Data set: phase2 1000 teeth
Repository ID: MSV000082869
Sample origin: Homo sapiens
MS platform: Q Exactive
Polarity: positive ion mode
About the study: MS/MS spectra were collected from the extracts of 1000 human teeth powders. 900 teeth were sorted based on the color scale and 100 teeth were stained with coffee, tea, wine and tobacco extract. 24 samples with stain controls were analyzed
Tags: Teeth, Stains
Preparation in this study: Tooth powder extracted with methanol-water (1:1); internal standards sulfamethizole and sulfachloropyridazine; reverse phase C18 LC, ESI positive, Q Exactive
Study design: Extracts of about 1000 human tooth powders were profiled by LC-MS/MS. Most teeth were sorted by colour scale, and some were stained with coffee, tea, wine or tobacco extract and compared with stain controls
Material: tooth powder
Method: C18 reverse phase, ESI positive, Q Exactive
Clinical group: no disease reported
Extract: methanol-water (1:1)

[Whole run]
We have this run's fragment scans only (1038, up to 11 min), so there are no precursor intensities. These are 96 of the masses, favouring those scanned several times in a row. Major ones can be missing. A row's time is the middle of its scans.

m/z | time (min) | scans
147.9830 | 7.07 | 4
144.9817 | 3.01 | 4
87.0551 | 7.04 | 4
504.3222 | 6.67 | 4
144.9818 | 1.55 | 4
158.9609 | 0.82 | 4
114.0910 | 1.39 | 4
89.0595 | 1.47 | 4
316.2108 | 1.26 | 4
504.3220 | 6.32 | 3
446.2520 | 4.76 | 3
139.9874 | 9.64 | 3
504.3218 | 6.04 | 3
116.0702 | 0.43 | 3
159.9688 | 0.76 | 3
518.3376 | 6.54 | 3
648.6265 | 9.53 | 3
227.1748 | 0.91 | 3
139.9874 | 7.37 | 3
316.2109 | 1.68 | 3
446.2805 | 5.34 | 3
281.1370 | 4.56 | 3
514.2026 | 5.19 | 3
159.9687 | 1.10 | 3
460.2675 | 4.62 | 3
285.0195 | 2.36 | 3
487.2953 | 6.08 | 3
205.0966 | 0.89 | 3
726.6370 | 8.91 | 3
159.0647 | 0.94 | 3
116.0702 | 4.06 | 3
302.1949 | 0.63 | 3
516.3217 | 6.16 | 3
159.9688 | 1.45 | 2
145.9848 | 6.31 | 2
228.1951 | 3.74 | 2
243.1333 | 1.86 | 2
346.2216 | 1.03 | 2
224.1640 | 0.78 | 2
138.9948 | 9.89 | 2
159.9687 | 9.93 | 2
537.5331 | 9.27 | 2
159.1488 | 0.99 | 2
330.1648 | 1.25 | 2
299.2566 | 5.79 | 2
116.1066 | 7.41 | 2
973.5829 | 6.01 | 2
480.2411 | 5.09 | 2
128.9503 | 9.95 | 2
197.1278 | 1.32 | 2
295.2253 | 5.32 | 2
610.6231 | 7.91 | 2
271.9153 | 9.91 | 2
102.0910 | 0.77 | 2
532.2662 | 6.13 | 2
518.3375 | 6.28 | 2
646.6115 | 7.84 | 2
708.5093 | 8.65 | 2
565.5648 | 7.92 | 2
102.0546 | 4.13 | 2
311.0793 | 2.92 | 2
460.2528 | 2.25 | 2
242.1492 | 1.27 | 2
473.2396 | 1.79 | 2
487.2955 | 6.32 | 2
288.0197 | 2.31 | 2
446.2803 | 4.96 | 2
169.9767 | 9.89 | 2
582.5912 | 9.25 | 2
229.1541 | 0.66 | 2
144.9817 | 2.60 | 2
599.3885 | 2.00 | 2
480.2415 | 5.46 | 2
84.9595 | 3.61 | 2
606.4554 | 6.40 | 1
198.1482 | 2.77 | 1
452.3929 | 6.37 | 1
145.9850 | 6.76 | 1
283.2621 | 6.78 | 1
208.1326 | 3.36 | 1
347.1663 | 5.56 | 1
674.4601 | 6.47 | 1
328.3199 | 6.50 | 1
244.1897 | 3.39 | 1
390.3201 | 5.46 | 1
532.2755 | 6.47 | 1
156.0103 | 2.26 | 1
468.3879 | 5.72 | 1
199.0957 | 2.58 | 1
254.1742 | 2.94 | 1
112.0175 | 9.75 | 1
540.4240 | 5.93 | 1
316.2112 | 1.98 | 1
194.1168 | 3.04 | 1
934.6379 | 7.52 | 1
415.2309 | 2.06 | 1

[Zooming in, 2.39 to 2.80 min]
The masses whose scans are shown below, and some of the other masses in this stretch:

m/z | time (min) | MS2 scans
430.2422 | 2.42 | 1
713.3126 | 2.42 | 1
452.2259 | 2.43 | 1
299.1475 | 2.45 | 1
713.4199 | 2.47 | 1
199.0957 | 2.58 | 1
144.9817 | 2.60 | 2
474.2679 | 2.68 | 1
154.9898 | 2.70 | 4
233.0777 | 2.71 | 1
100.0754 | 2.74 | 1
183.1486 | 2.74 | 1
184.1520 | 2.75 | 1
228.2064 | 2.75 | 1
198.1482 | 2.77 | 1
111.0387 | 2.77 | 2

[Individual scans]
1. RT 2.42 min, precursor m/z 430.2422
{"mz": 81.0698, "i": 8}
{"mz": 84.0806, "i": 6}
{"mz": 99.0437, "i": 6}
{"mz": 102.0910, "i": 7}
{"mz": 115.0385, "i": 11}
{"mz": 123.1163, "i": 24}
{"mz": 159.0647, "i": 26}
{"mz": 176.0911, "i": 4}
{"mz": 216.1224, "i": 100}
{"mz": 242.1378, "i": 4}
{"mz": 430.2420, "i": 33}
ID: Likely COC(=O)CCC(=O)OCCN1C(C)(C)CC(OC(=O)CCC(=O)OC)CC1(C)C (C21H35NO8, [M+H]+). Likely class: Carboxylic acids and derivatives.
Candidates for C21H35NO8 [M+H]+, with the chance of each:
COC(=O)CCC(=O)OCCN1C(C)(C)CC(OC(=O)CCC(=O)OC)CC1(C)C 0.78
none of these 0.22
Peaks:
m/z 430.2420 C21H36NO8+ precursor
m/z 242.1378 C12H20NO4+
m/z 216.1224 C10H18NO4+
m/z 176.0911 C7H14NO4+
m/z 159.0647 C7H11O4+
m/z 123.1163 C9H15+
m/z 115.0385 C5H7O3+
m/z 102.0910 C5H12NO+
m/z 99.0437 C5H7O2+
m/z 84.0806 C5H10N+ tetrahydropyridinium (piperidine type)
m/z 81.0698 C6H9+

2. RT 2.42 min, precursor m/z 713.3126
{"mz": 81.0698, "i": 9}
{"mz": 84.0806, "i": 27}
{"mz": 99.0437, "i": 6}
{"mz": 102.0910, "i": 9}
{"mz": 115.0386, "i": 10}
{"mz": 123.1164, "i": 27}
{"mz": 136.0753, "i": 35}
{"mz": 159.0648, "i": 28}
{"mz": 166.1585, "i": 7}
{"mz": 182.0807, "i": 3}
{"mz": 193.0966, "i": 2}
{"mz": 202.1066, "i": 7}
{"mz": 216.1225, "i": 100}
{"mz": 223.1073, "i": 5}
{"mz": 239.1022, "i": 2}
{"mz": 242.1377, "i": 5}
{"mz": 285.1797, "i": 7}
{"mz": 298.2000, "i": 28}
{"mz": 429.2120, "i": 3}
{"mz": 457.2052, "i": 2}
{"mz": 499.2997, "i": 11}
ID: Likely formula C34H44N6O11 ([M+H]+, ion C34H45N6O11+).
Candidates for C34H44N6O11 [M+H]+, with the chance of each:
CC(C)CC(NC(=O)C1CCC(=O)N1)C(=O)NC(CO)C(=O)NC(Cc1ccc(O)cc1)C(=O)NCC(=O)NC(Cc1ccc(O)cc1)C(=O)O (in silico) 0.14
CCC(C)C(NC(=O)C1CCC(=O)N1)C(=O)NC(CO)C(=O)NC(Cc1ccc(O)cc1)C(=O)NCC(=O)NC(Cc1ccc(O)cc1)C(=O)O (in silico) 0.04
none of these 0.82
Peaks:
m/z 298.2000 C16H28NO4+
m/z 285.1797 C14H25N2O4+
m/z 242.1377 C12H20NO4+
m/z 223.1073 C11H15N2O3+
m/z 216.1225 C10H18NO4+
m/z 202.1066 C9H16NO4+
m/z 166.1585 C11H20N+
m/z 159.0648 C7H11O4+
m/z 136.0753 C8H10NO+
m/z 123.1164 C9H15+
m/z 115.0386 C5H7O3+
m/z 102.0910 C5H12NO+
m/z 99.0437 C5H7O2+
m/z 84.0806 C5H10N+
m/z 81.0698 C6H9+

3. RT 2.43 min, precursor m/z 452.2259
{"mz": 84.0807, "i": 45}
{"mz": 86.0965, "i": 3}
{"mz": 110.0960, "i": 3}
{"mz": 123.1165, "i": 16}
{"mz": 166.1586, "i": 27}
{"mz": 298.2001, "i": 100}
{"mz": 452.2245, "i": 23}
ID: Elutes with scan 1, and together they fit one molecule, C21H35NO8, as [M+H]+ there and [M+Na]+ here. [M+Na]+ of C21H35NO8; best candidate, uncertain: COC(=O)CCC(=O)OCCN1C(C)(C)CC(OC(=O)CCC(=O)OC)CC1(C)C.
Candidates for C21H35NO8 [M+Na]+, with the chance of each:
COC(=O)CCC(=O)OCCN1C(C)(C)CC(OC(=O)CCC(=O)OC)CC1(C)C 0.52
none of these 0.48
Peaks:
m/z 452.2245 C21H35NNaO8+ precursor
m/z 298.2001 C16H28NO4+
m/z 166.1586 C11H20N+
m/z 123.1165 C9H15+
m/z 84.0807 C5H10N+

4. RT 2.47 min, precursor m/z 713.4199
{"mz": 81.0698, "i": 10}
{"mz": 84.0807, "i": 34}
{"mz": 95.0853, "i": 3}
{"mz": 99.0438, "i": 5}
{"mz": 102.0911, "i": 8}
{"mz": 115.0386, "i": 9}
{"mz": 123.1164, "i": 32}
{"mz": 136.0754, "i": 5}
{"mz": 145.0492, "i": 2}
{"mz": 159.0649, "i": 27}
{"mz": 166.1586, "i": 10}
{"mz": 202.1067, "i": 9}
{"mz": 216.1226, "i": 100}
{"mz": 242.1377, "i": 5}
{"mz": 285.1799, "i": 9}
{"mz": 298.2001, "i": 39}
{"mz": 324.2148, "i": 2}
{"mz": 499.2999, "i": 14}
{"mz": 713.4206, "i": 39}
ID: Best ion formula, uncertain: C36H61N2O12+.
Peaks:
m/z 713.4206 C36H61N2O12+ precursor
m/z 499.2999 C25H43N2O8+
m/z 298.2001 C16H28NO4+
m/z 285.1799 C14H25N2O4+
m/z 242.1377 C12H20NO4+
m/z 216.1226 C10H18NO4+
m/z 202.1067 C9H16NO4+
m/z 166.1586 C11H20N+
m/z 159.0649 C7H11O4+
m/z 136.0754 C8H10NO+
m/z 123.1164 C9H15+
m/z 115.0386 C5H7O3+
m/z 102.0911 C5H12NO+
m/z 99.0438 C5H7O2+
m/z 84.0807 C5H10N+
m/z 81.0698 C6H9+

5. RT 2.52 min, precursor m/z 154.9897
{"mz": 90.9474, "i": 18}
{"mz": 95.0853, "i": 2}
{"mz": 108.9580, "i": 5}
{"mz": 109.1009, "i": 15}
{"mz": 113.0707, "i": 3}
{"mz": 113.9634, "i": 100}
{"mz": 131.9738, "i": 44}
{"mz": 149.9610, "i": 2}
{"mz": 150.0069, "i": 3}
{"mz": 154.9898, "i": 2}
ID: Likely inorganic or metal-containing ion.

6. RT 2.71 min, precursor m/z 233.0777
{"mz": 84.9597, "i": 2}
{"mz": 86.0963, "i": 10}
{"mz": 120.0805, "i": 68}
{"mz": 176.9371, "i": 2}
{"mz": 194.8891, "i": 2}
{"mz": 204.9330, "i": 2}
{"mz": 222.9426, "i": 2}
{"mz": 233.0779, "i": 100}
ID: Small ions: 86.0963 C5H12N+. Possible markers: 86.0963 (leucine or isoleucine immonium). Candidate ion formulas, none certain: C9H17N2OS2+, score 0.12.

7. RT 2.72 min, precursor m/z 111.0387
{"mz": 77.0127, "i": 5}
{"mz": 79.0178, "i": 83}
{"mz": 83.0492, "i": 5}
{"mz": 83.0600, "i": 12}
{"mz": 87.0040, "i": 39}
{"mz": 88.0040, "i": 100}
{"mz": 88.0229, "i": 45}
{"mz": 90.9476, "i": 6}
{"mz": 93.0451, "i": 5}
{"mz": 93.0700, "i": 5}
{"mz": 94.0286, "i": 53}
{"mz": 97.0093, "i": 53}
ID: No annotation.

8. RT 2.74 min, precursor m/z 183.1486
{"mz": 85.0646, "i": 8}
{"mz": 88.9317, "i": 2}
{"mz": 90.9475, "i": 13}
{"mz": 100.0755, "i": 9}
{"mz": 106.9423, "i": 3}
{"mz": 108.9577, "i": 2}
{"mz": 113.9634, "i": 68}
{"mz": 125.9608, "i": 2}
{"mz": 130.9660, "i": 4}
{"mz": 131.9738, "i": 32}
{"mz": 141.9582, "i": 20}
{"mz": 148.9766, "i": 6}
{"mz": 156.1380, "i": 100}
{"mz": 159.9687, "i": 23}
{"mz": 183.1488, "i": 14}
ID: Ion formula C10H19N2O+; adduct and structure open. This scan alone may not settle the call. Much of the strong signal is not assigned to this ion.

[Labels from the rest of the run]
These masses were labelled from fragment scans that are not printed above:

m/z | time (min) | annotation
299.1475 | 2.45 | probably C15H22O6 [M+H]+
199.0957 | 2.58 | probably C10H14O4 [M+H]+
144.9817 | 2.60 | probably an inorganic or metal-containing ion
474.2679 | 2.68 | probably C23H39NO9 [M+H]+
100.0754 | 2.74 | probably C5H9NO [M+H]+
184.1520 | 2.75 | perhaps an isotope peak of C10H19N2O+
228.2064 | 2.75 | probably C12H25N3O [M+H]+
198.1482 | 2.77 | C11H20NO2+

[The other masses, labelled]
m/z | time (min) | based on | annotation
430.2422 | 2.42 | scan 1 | likely COC(=O)CCC(=O)OCCN1C(C)(C)CC(OC(=O)CCC(=O)OC)CC1(C)C, C21H35NO8 [M+H]+, usually a lab contaminant
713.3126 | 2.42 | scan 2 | probably C34H44N6O11 [M+H]+
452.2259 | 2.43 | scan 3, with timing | probably [M+Na]+ of the molecule that gives 430.2422 (C21H35NO8), usually a lab contaminant
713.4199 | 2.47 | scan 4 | tentatively C36H61N2O12+
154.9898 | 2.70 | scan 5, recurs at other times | probably an inorganic or metal-containing ion (perhaps background, or a peak's tail)
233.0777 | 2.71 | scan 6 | unlabelled
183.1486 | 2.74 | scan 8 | probably C10H19N2O+ (the spectrum may be mixed)
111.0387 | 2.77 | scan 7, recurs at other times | unlabelled (perhaps background, or a peak's tail)

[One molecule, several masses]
- At 2.42 min, 2 masses probably come from one molecule, likely COC(=O)CCC(=O)OCCN1C(C)(C)CC(OC(=O)CCC(=O)OC)CC1(C)C (C21H35NO8), usually a lab contaminant: 430.2422 [M+H]+ and 452.2259 [M+Na]+.